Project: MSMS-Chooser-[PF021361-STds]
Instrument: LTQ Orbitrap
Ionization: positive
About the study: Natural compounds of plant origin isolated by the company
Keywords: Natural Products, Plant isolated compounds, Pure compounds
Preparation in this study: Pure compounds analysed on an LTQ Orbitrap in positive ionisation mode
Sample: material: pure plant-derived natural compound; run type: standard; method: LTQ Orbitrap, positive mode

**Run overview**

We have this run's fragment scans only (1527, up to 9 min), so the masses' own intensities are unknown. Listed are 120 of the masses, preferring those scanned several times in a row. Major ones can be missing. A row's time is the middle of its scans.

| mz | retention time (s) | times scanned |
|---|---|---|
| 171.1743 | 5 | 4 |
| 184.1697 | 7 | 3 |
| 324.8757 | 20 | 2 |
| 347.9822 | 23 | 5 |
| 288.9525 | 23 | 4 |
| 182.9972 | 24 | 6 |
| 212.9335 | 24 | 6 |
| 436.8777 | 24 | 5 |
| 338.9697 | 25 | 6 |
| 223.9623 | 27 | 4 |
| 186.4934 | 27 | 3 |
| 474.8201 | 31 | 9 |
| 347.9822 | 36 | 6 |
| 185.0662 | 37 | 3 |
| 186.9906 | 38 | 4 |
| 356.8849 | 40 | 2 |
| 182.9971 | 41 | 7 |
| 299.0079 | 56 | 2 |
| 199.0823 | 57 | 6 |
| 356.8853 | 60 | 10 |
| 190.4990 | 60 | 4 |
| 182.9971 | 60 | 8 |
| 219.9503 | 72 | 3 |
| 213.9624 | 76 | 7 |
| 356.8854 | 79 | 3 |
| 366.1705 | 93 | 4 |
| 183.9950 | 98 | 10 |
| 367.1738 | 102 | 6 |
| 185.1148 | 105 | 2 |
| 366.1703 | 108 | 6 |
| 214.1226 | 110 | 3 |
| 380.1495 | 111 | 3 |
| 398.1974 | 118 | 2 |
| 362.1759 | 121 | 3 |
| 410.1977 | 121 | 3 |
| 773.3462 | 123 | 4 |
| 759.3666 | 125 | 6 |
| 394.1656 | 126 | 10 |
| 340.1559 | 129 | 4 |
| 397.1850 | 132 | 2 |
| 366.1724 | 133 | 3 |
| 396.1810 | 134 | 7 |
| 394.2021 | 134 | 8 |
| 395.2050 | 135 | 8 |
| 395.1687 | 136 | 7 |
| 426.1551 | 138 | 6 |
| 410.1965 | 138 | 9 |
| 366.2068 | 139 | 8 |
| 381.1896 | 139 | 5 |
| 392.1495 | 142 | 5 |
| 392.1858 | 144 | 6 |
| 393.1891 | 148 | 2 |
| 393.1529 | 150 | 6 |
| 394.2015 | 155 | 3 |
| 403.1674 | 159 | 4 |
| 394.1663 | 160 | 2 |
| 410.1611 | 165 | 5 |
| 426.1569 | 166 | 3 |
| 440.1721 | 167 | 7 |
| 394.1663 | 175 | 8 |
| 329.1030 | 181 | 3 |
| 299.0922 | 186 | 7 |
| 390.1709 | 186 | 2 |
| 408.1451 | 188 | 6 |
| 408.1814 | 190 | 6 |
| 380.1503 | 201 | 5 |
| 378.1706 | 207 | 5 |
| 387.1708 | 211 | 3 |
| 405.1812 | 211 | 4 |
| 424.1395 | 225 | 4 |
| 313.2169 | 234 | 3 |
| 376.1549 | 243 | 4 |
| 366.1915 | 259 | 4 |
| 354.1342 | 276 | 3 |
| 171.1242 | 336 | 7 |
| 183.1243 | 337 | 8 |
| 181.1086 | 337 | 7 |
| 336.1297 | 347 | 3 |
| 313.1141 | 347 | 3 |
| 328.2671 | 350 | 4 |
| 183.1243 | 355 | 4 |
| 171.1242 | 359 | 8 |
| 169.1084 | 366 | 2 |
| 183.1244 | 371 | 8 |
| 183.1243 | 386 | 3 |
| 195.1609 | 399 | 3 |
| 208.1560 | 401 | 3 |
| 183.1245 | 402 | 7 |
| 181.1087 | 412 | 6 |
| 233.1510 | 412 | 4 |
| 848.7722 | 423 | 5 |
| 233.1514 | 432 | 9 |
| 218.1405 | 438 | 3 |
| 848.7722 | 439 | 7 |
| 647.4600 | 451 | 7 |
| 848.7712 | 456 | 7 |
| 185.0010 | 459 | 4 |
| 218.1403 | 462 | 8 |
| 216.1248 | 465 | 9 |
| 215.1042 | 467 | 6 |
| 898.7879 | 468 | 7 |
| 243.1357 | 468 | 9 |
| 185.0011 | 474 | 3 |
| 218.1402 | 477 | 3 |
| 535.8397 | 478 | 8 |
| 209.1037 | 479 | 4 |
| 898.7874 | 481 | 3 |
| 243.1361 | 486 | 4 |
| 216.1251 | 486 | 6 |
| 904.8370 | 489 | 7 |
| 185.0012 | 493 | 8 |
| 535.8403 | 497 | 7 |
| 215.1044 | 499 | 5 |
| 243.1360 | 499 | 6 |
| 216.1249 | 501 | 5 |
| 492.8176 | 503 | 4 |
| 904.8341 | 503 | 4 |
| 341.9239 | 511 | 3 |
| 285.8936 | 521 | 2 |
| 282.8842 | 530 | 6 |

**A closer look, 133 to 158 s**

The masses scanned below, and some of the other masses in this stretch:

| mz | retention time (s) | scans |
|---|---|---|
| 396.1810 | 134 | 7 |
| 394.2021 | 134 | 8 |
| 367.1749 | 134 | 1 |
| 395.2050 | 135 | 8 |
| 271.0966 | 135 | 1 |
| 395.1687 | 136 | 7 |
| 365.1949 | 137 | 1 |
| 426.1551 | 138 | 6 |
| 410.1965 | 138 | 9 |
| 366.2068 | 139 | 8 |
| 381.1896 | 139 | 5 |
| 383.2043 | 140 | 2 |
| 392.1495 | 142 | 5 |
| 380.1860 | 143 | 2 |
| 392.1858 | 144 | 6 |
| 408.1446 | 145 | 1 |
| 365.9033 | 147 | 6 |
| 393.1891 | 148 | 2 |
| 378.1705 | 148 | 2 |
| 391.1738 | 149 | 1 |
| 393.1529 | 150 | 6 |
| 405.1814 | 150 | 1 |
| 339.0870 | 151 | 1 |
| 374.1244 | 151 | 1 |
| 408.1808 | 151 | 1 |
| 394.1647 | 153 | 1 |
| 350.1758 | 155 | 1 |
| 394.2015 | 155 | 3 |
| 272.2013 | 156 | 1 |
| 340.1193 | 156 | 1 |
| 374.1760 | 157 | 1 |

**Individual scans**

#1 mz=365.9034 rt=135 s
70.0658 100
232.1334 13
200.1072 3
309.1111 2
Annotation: Reads as inorganic or metal-containing ion. This scan alone may not settle the call. Estimated probability 0.72.

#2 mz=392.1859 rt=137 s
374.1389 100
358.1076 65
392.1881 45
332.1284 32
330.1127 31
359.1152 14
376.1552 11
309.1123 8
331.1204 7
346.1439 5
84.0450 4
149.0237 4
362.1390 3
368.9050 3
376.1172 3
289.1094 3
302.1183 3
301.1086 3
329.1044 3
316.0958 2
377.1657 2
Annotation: Composition C24H26NO4+; not identified further. Another ion of the same compound would help confirm this.

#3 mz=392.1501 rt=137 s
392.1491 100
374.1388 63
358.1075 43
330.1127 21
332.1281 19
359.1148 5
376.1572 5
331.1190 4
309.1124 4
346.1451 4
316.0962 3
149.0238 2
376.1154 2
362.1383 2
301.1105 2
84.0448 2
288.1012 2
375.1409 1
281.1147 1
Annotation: Best ion formula, uncertain: C23H22NO5+. Estimated probability 0.82.
Peak assignments: m/z 309.1124 C19H17O4+ (loss of C4H5NO) | m/z 316.0962 C20H14NO3+ (loss of C3H8O2) | m/z 330.1127 C21H16NO3+ (loss of C2H6O2) | m/z 332.1281 C21H18NO3+ (loss of C2H4O2) | m/z 346.1451 C22H20NO3+ (loss of CH2O2) | m/z 358.1075 C22H16NO4+ | m/z 374.1388 C23H20NO4+ (loss of H2O) | m/z 392.1491 C23H22NO5+ (precursor)

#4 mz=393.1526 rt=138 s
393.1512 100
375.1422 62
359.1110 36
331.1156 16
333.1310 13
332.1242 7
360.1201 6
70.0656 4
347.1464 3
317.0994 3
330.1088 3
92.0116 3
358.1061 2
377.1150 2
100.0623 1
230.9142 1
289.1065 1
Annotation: Best ion formula, uncertain: C23H22NO5+. What was isolated is the M+1 isotope of that ion.

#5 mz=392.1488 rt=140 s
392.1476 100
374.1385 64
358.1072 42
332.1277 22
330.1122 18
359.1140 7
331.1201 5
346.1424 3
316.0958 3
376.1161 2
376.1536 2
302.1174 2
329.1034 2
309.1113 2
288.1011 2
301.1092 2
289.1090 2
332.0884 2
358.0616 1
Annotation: Best ion formula, uncertain: C23H22NO5+. Estimated probability 0.82.
Peak assignments: m/z 316.0958 C20H14NO3+ (loss of C3H8O2) | m/z 330.1122 C21H16NO3+ (loss of C2H6O2) | m/z 332.1277 C21H18NO3+ (loss of C2H4O2) | m/z 346.1424 C22H20NO3+ (loss of CH2O2) | m/z 358.1072 C22H16NO4+ | m/z 374.1385 C23H20NO4+ (loss of H2O) | m/z 392.1476 C23H22NO5+ (precursor)

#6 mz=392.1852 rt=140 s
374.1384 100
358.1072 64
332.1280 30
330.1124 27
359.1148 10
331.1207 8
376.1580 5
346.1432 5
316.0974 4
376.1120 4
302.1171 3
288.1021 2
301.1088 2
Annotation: Composition C24H26NO4+; not identified further. Another ion of the same compound would help confirm this.

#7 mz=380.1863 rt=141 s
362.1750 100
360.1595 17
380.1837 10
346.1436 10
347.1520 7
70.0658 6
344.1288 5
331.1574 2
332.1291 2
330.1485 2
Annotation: Ion C23H26NO4+, likely [M+H]+ of C23H25NO4; structure open. Estimated probability 0.99.
Peak assignments: m/z 70.0658 C4H8N+ | m/z 346.1436 C22H20NO3+ | m/z 362.1750 C23H24NO3+ (loss of H2O) | m/z 380.1837 C23H26NO4+ (precursor)
Structure candidates for C23H25NO4 [M+H]+, most likely first: Pergularinine, COc1ccc2c3c(c4cc(OC)c(OC)cc4c2c1)CN1CCCC1C3O: 0.18 | COc1ccc2c3c(c4cc(OC)c(OC)cc4c2c1)C(O)C1CCCN1C3: 0.12 | COc1cnc2c3c(c4cc(OC)c(OC)cc4c2c1)CC1CCCC1C3O: 0.05 | something else: 0.65

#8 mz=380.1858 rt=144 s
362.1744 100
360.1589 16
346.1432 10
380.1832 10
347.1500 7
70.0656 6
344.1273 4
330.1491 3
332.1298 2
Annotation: Ion C23H26NO4+, likely [M+H]+ of C23H25NO4; structure open. Estimated probability 0.99.
Peak assignments: m/z 70.0656 C4H8N+ | m/z 346.1432 C22H20NO3+ | m/z 362.1744 C23H24NO3+ (loss of H2O) | m/z 380.1832 C23H26NO4+ (precursor)
Structure candidates for C23H25NO4 [M+H]+, most likely first: Pergularinine, COc1ccc2c3c(c4cc(OC)c(OC)cc4c2c1)CN1CCCC1C3O: 0.18 | COc1ccc2c3c(c4cc(OC)c(OC)cc4c2c1)C(O)C1CCCN1C3: 0.12 | COc1cnc2c3c(c4cc(OC)c(OC)cc4c2c1)CC1CCCC1C3O: 0.05 | something else: 0.65

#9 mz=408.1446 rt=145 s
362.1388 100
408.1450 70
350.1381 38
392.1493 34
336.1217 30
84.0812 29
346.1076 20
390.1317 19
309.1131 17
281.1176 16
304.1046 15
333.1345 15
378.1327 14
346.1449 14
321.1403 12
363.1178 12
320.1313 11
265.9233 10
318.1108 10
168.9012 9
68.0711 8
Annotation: Best ion formula, uncertain: C23H22NO6+. Estimated probability 0.72.
Peak assignments: m/z 84.0812 C5H10N+ | m/z 281.1176 C18H17O3+ | m/z 309.1131 C19H17O4+ (loss of C4H5NO2) | m/z 318.1108 C20H16NO3+ (loss of C3H6O3) | m/z 320.1313 C20H18NO3+ (loss of C3H4O3) | m/z 336.1217 C20H18NO4+ (loss of C3H4O2) | m/z 346.1076 C21H16NO4+ (loss of C2H6O2) | m/z 346.1449 C22H20NO3+ (loss of CH2O3) | m/z 350.1381 C21H20NO4+ (loss of C2H2O2) | m/z 362.1388 C22H20NO4+ (loss of CH2O2) | m/z 378.1327 C22H20NO5+ (loss of CH2O) | m/z 390.1317 C23H20NO5+ (loss of H2O) | m/z 408.1450 C23H22NO6+ (precursor)

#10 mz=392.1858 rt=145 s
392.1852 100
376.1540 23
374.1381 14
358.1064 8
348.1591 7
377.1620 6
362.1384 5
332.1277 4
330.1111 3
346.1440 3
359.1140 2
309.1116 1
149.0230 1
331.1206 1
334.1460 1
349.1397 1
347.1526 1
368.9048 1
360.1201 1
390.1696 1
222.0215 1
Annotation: Composition C24H26NO4+; not identified further. Another ion of the same compound would help confirm this. Estimated probability 0.95.
Peak assignments: m/z 149.0230 C8H5O3+ | m/z 309.1116 C19H17O4+ (loss of C5H9N) | m/z 330.1111 C21H16NO3+ | m/z 332.1277 C21H18NO3+ (loss of C3H8O) | m/z 346.1440 C22H20NO3+ (loss of C2H6O) | m/z 348.1591 C22H22NO3+ (loss of C2H4O) | m/z 362.1384 C22H20NO4+ (loss of C2H6) | m/z 376.1540 C23H22NO4+ (loss of CH4) | m/z 392.1852 C24H26NO4+ (precursor)

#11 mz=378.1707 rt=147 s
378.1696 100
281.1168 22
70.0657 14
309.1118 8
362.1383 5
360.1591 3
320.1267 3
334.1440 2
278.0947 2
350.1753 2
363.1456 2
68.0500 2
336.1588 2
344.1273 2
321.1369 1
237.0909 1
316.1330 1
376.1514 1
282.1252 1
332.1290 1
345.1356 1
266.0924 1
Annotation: Composition C23H24NO4+; not identified further. Estimated probability 0.99. Likely class: Phenanthrenes and derivatives.
Peak assignments: m/z 68.0500 C4H6N+ | m/z 70.0657 C4H8N+ | m/z 237.0909 C16H13O2+ | m/z 281.1168 C18H17O3+ (loss of C5H7NO) | m/z 309.1118 C19H17O4+ (loss of C4H7N) | m/z 316.1330 C21H18NO2+ (loss of C2H6O2) | m/z 320.1267 C20H18NO3+ (loss of C3H6O) | m/z 332.1290 C21H18NO3+ (loss of C2H6O) | m/z 334.1440 C21H20NO3+ (loss of C2H4O) | m/z 336.1588 C21H22NO3+ (loss of C2H2O) | m/z 344.1273 C22H18NO3+ | m/z 350.1753 C22H24NO3+ (loss of CO) | m/z 360.1591 C23H22NO3+ (loss of H2O) | m/z 362.1383 C22H20NO4+ (loss of CH4) | m/z 378.1696 C23H24NO4+ (precursor)

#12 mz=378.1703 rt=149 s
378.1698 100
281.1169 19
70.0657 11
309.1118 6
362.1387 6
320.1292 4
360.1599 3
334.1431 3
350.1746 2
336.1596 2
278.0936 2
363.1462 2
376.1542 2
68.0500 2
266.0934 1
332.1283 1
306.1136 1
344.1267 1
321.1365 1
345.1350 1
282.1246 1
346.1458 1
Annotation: Ion C23H24NO4+, likely [M+H]+ of C23H23NO4; structure open. Estimated probability 0.98. Likely class: Phenanthrenes and derivatives.
Peak assignments: m/z 68.0500 C4H6N+ | m/z 70.0657 C4H8N+ | m/z 281.1169 C18H17O3+ (loss of C5H7NO) | m/z 306.1136 C19H16NO3+ (loss of C4H8O) | m/z 309.1118 C19H17O4+ (loss of C4H7N) | m/z 320.1292 C20H18NO3+ (loss of C3H6O) | m/z 332.1283 C21H18NO3+ (loss of C2H6O) | m/z 334.1431 C21H20NO3+ (loss of C2H4O) | m/z 336.1596 C21H22NO3+ (loss of C2H2O) | m/z 344.1267 C22H18NO3+ | m/z 350.1746 C22H24NO3+ (loss of CO) | m/z 360.1599 C23H22NO3+ (loss of H2O) | m/z 362.1387 C22H20NO4+ (loss of CH4) | m/z 378.1698 C23H24NO4+ (precursor)
Structure candidates for C23H23NO4 [M+H]+, most likely first: COc1ccc2c3c(c4cc(OC)c(OC)cc4c2c1)CN1CCCC1C3=O (in silico): 0.05 | COc1ccc2c3c(c4cc(OC)c(OC)cc4c2c1)CC1CCCN1C3=O: 0.04 | COc1ccc2c3c(c4cc(OC)c(OC)cc4c2c1)C(=O)N1CCCC1C3: 0.04 | COc1ccc2c3c(c4cc(OC)c(OC)cc4c2c1)C(=O)C1CCCN1C3 (in silico): 0.03 | something else: 0.84

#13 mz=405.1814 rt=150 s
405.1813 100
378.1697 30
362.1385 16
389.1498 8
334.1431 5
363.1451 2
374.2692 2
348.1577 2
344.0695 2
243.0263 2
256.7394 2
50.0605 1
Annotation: Mass differences fit HCN to 378.1697. Formula candidates: C24H25N2O4+ 0.39. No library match.

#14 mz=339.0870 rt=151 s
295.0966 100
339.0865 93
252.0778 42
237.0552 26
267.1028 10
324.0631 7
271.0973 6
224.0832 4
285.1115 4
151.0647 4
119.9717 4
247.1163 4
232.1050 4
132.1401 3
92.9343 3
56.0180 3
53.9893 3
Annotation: Mass differences fit CO2 to 295.0966. No confident formula. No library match.

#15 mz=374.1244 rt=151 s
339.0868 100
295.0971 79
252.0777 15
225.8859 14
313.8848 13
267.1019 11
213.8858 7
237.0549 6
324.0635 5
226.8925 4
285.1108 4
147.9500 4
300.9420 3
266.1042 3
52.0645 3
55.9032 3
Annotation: Mass differences fit H2O + NH3 to 339.0868. Formula candidates: C19H20NO7+ 0.77. Assuming C19H20NO7+: fragments: 339.0868 C19H15O6+, 295.0971 C18H15O4+, 267.1019 C17H15O3+, 237.0549 C15H9O3+. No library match.

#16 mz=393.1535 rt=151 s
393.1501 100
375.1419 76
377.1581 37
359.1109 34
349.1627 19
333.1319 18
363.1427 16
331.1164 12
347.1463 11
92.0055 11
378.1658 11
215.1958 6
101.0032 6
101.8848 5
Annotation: Best ion formula, uncertain: C23H22NO5+. What was isolated is the M+1 isotope of that ion.

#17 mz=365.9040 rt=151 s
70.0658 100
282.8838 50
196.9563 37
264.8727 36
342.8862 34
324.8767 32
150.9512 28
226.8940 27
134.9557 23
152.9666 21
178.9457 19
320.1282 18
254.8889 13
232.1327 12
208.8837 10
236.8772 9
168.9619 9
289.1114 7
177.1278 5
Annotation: Reads as inorganic or metal-containing ion. Estimated probability 0.80.

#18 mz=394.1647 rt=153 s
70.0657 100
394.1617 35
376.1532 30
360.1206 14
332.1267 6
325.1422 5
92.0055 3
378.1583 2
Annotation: Ion C23H24NO5+, likely [M+H]+ of C23H23NO5; structure open. Estimated probability 0.86.
Peak assignments: m/z 70.0657 C4H8N+ | m/z 325.1422 C20H21O4+ (loss of C3H3NO) | m/z 332.1267 C21H18NO3+ (loss of C2H6O2) | m/z 360.1206 C22H18NO4+ | m/z 376.1532 C23H22NO4+ (loss of H2O) | m/z 394.1617 C23H24NO5+ (precursor)

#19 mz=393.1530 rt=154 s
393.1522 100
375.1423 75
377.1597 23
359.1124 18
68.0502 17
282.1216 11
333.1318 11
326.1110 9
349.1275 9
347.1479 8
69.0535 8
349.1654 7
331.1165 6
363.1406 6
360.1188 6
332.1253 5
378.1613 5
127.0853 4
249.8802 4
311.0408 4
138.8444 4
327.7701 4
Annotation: Mass differences fit H2O to 375.1423, CH2O2 to 347.1479, C2H4O2 to 333.1318. Formula candidates: C19H20F3N4O2+ 0.67. Top candidate: [M+H]+ of C19H19F3N4O2. Assuming C19H20F3N4O2+: peaks explained: 375.1423 C19H18F3N4O+, 363.1406 C18H18F3N4O+, 359.1124 C18H14F3N4O+, 349.1654 C18H20F3N4+, 349.1275 C17H16F3N4O+, 347.1479 C18H18F3N4+, 333.1318 C17H16F3N4+, 331.1165 C17H14F3N4+, 127.0853 C6H11N2O+, 68.0502 C4H6N+. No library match.

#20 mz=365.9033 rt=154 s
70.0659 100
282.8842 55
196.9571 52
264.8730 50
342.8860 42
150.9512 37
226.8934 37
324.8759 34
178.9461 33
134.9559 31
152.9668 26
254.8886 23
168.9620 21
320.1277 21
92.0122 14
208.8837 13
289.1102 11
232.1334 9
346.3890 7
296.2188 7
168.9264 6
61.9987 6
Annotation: Reads as inorganic or metal-containing ion. Estimated probability 0.80.

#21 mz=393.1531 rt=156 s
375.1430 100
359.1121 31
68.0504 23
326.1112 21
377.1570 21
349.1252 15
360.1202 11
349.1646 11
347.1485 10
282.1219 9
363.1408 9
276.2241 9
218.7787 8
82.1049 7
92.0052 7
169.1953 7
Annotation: Mass differences fit H2O to 375.1430, CO2 to 349.1646. Small ions: 169.1953 C12H25+, 68.0504 C4H6N+. Formula candidates: C16H29N2O5S2+ 0.10. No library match.

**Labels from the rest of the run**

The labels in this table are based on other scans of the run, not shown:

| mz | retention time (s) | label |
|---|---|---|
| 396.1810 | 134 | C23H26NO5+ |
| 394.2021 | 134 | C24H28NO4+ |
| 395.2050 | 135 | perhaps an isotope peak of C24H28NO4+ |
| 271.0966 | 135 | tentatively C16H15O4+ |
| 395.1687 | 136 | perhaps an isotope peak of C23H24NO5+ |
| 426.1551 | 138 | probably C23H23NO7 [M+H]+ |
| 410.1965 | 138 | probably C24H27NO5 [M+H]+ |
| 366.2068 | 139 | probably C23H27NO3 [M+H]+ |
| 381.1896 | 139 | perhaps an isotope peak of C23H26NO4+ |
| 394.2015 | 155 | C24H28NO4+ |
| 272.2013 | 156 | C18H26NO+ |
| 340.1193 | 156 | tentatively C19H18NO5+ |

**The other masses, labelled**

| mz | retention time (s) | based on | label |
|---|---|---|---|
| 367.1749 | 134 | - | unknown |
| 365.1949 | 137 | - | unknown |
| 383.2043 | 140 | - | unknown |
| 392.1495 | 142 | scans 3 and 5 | tentatively C23H22NO5+ |
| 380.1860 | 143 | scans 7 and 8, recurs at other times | probably C23H25NO4 [M+H]+ (perhaps background, or a peak's tail) |
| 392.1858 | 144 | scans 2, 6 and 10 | probably C24H26NO4+ |
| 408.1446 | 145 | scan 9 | tentatively C23H22NO6+ |
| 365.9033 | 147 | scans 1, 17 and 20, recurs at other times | probably an inorganic or metal-containing ion (perhaps background, or a peak's tail) |
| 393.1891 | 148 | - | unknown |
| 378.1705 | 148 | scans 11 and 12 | probably C23H23NO4 [M+H]+ |
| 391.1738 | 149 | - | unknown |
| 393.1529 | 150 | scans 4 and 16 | perhaps an isotope peak of C23H22NO5+ |
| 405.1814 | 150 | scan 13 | unknown |
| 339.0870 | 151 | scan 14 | unknown |
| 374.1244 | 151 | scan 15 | unknown |
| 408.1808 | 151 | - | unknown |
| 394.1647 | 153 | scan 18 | probably C23H23NO5 [M+H]+ |
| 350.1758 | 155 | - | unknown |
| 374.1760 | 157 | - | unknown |